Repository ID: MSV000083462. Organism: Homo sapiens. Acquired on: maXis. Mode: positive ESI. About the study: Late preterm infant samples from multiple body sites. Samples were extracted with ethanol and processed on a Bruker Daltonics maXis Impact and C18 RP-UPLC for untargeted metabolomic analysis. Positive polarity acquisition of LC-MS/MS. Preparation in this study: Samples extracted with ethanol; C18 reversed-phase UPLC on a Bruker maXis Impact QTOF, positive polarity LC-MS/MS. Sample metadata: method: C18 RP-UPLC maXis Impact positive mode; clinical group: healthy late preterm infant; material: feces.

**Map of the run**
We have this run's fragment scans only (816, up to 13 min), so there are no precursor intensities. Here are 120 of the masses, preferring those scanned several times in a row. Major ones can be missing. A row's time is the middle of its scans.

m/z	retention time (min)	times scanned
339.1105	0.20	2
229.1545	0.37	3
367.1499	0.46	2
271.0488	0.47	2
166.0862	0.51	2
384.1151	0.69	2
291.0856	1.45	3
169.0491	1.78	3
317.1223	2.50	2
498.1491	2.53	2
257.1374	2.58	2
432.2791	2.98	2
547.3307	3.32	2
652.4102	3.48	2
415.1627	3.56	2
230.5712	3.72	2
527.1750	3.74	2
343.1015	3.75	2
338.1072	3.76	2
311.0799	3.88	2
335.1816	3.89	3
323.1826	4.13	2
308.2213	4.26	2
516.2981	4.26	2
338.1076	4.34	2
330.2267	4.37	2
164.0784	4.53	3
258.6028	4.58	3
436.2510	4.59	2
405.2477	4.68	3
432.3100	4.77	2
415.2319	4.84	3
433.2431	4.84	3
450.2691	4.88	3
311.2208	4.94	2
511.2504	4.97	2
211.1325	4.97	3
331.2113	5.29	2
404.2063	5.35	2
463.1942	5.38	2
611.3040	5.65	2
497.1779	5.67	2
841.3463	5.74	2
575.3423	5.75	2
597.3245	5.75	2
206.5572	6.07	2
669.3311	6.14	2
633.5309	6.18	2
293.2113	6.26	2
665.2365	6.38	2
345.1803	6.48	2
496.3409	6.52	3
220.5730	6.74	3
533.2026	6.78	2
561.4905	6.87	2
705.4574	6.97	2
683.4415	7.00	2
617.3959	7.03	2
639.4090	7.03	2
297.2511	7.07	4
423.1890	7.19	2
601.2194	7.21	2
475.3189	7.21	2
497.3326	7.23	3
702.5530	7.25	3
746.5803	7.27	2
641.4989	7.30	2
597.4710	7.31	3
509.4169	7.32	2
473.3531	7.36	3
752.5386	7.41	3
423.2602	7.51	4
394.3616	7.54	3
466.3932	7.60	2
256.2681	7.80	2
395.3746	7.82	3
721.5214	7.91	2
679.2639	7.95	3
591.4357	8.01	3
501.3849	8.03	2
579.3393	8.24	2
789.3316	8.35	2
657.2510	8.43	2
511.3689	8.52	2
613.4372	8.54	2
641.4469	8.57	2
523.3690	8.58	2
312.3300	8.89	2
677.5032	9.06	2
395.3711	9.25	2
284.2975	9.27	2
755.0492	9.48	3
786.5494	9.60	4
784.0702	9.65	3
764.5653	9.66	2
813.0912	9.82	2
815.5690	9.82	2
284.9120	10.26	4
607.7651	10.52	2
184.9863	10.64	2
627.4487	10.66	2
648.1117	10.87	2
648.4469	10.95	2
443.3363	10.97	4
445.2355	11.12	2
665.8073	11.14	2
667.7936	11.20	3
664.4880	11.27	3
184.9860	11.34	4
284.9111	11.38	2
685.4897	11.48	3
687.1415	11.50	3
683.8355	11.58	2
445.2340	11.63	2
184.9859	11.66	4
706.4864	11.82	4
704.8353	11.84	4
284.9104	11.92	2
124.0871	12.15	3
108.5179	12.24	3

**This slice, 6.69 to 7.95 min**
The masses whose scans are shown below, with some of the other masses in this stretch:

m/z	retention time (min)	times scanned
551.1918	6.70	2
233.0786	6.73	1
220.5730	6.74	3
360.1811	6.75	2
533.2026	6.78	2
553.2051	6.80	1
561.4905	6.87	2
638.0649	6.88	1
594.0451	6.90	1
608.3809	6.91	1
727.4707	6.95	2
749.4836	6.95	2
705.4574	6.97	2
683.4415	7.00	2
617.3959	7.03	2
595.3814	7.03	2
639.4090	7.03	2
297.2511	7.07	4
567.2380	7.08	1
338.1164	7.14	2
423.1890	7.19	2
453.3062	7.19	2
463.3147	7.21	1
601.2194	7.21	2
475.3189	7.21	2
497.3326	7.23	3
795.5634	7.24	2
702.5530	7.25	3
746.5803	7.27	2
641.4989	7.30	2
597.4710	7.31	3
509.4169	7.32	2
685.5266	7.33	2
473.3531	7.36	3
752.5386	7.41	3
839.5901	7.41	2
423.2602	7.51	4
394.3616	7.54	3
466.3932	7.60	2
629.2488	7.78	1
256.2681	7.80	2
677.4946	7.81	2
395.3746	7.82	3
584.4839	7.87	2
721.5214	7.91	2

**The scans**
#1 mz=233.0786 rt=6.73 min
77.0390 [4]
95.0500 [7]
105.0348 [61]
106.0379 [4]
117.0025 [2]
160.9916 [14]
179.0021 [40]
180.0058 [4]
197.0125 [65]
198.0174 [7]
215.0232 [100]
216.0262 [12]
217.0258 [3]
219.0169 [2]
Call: Composition C11H14NaO4+; not identified further. Another ion of the same compound would help confirm this. Some main peaks are unassigned, so the spectrum may be mixed.

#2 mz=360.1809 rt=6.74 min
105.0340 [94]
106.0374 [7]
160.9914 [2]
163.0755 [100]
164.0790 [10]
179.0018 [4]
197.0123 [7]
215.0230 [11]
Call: [M+NH4]+ of C20H22O5; best candidate, uncertain: Di(propylene glycol) dibenzoate, CC(COCC(C)OC(=O)c1ccccc1)OC(=O)c1ccccc1. Likely class: Benzene and substituted derivatives.
Chance of each structure for C20H22O5 [M+NH4]+: Di(propylene glycol) dibenzoate, CC(COCC(C)OC(=O)c1ccccc1)OC(=O)c1ccccc1, p=0.62; 2-(2-benzoyloxypropoxy)propyl benzoate, CC(COC(=O)c1ccccc1)OCC(C)OC(=O)c1ccccc1, p=0.14; 2-(1-benzoyloxypropan-2-yloxy)propyl benzoate, CC(COC(=O)c1ccccc1)OC(C)COC(=O)c1ccccc1, p=0.06; 3-(3-benzoyloxypropoxy)propyl benzoate, O=C(OCCCOCCCOC(=O)c1ccccc1)c1ccccc1, p=0.04; none of these, p=0.14
Fragment ions: 163.0755 C10H11O2+; 105.0340 C7H5O+

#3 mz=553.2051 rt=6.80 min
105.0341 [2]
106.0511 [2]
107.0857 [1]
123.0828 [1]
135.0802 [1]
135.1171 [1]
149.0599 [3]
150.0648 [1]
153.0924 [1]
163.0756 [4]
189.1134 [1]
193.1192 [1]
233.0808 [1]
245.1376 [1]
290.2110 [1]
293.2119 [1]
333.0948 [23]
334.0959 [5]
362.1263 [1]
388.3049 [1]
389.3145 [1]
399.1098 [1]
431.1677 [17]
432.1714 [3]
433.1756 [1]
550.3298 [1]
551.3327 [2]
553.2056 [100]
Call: Likely formula C28H34O10 ([M+Na]+, ion C28H34NaO10+).
Chance of each structure for C28H34O10 [M+Na]+: bis[2-(2-benzoyloxyethoxy)ethyl] hexanedioate, O=C(CCCCC(=O)OCCOCCOC(=O)c1ccccc1)OCCOCCOC(=O)c1ccccc1, p=0.07; O=C(CCC(=O)OCCOCCOC(=O)c1ccccc1)OCCCOCCCOC(=O)c1ccccc1 (in silico), p=0.04; none of these, p=0.89
Fragment ions: 553.2056 C28H34NaO10+ precursor; 293.2119 C18H29O3+; 245.1376 C12H21O5+; 233.0808 C13H13O4+; 163.0756 C10H11O2+; 149.0599 C9H9O2+; 135.1171 C10H15+; 107.0857 C8H11+; 105.0341 C7H5O+

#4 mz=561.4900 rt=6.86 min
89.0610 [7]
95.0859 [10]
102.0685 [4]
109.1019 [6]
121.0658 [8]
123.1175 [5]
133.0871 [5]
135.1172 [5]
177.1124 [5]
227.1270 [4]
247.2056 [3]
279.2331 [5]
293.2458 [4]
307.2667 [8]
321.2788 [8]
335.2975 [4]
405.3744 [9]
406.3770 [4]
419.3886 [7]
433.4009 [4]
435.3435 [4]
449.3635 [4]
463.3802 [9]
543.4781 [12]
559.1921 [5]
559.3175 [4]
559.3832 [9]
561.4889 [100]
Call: Best ion formula, uncertain: C36H65O4+. This scan alone may not settle the call.
Fragment ions: 561.4889 C36H65O4+ precursor; 543.4781 C36H63O3+ loss of H2O; 463.3802 C29H51O4+ loss of C7H14; 449.3635 C28H49O4+; 435.3435 C27H47O4+; 433.4009 C29H53O2+; 419.3886 C28H51O2+; 405.3744 C27H49O2+; 321.2788 C21H37O2+; 293.2458 C19H33O2+; 279.2331 C18H31O2+; 247.2056 C17H27O+; 227.1270 C12H19O4+; 135.1172 C10H15+; 123.1175 C9H15+; 109.1019 C8H13+; 95.0859 C7H11+

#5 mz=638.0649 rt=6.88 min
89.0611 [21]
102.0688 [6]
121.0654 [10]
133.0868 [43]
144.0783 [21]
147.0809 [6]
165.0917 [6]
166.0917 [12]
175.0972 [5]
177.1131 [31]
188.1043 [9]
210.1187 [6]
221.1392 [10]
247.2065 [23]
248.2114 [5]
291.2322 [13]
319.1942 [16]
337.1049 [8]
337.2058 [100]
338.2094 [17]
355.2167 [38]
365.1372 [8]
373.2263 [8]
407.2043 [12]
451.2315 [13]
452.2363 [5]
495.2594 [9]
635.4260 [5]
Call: Fragments with one fitting formula: 165.0917 C10H13O2+, 133.0868 C6H13O3+, 121.0654 C8H9O+. Often a marker: 133.0868 (polyethylene glycol unit); isomers are possible. Formula: undetermined. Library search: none.

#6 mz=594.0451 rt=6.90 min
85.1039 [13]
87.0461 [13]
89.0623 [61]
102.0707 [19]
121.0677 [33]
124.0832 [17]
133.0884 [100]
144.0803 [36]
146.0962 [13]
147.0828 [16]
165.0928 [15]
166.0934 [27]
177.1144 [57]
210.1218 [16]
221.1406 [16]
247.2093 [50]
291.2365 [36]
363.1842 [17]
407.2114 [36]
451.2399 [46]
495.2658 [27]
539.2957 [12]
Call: Fragments with one fitting formula: 146.0962 C10H12N+, 144.0803 C10H10N+. Formula: undetermined. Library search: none.

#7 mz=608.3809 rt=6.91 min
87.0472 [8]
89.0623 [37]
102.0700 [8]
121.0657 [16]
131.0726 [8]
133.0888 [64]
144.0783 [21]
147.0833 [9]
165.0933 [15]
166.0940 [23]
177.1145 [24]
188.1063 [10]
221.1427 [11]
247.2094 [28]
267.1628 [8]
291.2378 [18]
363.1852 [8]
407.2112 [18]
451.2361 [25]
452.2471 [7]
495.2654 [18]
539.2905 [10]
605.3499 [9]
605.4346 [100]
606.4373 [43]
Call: Best ion formula, uncertain: C26H58NO14+. This scan alone may not settle the call.

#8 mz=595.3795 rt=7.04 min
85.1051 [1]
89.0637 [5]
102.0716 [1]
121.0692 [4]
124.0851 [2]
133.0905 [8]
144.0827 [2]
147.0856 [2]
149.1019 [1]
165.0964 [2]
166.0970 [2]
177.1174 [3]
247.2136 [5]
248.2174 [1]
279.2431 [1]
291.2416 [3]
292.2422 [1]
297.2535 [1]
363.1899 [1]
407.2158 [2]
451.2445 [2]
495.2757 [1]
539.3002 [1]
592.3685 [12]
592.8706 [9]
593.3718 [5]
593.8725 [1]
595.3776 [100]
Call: Best ion formula, uncertain: C31H56NaO9+. This scan alone may not settle the call.

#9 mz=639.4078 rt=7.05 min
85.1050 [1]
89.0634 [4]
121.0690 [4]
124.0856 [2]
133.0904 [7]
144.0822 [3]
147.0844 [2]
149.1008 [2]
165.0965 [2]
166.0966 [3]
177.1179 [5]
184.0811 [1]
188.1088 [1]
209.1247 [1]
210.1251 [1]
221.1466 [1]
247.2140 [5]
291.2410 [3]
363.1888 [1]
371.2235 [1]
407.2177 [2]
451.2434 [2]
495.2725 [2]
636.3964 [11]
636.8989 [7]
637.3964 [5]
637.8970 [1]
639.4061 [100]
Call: Composition C33H60NaO10+; not identified further. This scan alone may not settle the call.

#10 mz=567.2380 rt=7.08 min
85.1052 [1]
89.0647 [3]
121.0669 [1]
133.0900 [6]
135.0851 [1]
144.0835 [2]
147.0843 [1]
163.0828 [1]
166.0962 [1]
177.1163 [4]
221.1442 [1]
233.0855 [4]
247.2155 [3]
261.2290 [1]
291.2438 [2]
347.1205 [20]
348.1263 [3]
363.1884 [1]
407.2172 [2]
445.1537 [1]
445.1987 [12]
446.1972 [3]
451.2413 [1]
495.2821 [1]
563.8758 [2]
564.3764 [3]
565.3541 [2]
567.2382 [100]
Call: Formula candidates: C31H34F3N4OS+ 0.16. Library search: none.

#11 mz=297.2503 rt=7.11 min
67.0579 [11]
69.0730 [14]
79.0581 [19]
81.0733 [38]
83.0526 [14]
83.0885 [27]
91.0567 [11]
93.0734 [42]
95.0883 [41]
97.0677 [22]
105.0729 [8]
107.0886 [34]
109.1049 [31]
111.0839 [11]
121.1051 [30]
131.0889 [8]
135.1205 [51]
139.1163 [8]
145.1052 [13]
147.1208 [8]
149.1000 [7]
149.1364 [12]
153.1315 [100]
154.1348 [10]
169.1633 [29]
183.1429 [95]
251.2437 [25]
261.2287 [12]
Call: Neutral losses: 2 H2O to 261.2287, CH2O2 to 251.2437. Formula: undetermined. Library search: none.

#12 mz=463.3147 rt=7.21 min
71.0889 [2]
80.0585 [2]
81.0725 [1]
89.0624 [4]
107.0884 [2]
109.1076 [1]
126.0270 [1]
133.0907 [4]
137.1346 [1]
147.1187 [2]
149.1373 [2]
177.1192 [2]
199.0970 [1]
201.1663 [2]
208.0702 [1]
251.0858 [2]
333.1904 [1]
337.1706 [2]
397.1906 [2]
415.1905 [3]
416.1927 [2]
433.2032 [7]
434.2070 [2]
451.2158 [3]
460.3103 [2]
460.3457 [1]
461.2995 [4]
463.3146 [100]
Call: Best ion formula, uncertain: C24H44N2NaO5+. Another ion of the same compound would help confirm this.

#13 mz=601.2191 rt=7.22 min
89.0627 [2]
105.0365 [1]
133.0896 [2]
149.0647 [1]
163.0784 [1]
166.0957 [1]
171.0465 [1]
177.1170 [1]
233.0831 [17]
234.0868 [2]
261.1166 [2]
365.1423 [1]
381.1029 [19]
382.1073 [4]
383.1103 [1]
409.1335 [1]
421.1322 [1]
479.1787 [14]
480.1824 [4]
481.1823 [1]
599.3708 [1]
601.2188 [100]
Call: Formula: undetermined. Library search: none.

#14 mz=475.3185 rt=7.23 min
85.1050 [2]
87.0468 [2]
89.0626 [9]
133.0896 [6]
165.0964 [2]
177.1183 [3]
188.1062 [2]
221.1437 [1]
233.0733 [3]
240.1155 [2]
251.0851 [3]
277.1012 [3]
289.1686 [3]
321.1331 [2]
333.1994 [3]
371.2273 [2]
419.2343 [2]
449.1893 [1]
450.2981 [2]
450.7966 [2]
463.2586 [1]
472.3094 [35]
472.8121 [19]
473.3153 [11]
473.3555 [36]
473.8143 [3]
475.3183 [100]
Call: Best ion formula, uncertain: C27H43N2O5+. The call may need more than this one scan. Some main peaks are unassigned, so the spectrum may be mixed.

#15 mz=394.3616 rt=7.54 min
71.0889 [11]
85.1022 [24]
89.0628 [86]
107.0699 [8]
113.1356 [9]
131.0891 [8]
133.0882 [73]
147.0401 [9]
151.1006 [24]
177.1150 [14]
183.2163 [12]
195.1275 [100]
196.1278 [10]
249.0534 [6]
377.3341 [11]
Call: Neutral losses: NH3 to 377.3341. Fragments with one fitting formula: 107.0699 C4H11O3+. Formula: undetermined. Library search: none.

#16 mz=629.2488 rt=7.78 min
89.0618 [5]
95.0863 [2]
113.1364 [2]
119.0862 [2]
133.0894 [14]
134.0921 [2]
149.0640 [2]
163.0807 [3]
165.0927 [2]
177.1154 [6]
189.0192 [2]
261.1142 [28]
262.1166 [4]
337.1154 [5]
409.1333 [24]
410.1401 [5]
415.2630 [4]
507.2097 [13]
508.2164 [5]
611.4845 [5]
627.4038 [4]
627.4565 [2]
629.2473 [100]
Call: Fragments with one fitting formula: 119.0862 C9H11+, 95.0863 C7H11+. Formula: undetermined. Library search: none.

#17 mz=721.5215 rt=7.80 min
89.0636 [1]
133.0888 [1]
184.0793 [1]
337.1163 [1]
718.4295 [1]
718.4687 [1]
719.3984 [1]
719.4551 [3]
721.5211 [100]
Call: Best ion formula, uncertain: C40H74NaO9+. Another ion of the same compound would help confirm this.

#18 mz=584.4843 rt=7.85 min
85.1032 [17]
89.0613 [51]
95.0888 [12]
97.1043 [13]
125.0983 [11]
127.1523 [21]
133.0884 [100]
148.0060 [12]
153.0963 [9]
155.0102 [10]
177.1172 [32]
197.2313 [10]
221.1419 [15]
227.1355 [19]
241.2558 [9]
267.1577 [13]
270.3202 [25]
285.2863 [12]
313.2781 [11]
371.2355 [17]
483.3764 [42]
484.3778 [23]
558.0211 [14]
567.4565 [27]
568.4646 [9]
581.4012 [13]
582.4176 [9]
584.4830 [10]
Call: Neutral losses: NH3 to 567.4565. Formula: undetermined. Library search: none.

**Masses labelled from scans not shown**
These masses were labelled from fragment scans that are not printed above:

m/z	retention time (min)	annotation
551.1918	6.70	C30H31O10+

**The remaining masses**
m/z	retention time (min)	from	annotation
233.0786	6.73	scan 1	probably C11H14NaO4+ (the spectrum may be mixed)
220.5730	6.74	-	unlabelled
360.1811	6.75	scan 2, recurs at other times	tentatively Di(propylene glycol) dibenzoate, C20H22O5 [M+NH4]+, usually a lab contaminant (perhaps background, or a peak's tail)
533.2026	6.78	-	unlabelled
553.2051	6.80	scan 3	probably C28H34O10 [M+Na]+
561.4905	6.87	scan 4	tentatively C36H65O4+
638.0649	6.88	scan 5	unlabelled
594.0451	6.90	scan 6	unlabelled
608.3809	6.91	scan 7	tentatively C26H58NO14+
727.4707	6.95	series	probably an ethoxylated polymer, in a series with steps of C2H4O
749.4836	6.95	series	probably an ethoxylated polymer, in a series with steps of C2H4O
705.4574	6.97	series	probably an ethoxylated polymer, in a series with steps of C2H4O
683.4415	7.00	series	probably an ethoxylated polymer, in a series with steps of C2H4O
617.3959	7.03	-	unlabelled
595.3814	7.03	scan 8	tentatively C31H56NaO9+
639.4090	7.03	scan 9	probably C33H60NaO10+
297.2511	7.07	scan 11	unlabelled
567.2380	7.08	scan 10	unlabelled
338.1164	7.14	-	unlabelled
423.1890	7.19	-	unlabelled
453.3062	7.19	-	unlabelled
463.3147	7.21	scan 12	tentatively C24H44N2NaO5+
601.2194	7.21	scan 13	unlabelled
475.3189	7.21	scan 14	tentatively C27H43N2O5+ (the spectrum may be mixed)
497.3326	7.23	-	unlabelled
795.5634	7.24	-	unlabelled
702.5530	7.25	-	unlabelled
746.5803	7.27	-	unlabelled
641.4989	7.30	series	probably an ethoxylated polymer, in a series with steps of C2H4O
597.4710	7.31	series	probably an ethoxylated polymer, in a series with steps of C2H4O
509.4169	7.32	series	probably an ethoxylated polymer, in a series with steps of C2H4O
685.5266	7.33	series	probably an ethoxylated polymer, in a series with steps of C2H4O
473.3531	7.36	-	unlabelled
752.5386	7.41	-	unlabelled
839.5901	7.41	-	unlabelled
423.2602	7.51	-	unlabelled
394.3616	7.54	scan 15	unlabelled
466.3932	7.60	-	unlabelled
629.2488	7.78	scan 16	unlabelled
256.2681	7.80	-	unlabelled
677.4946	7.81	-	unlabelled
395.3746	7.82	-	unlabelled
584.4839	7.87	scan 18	unlabelled
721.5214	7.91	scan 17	tentatively C40H74NaO9+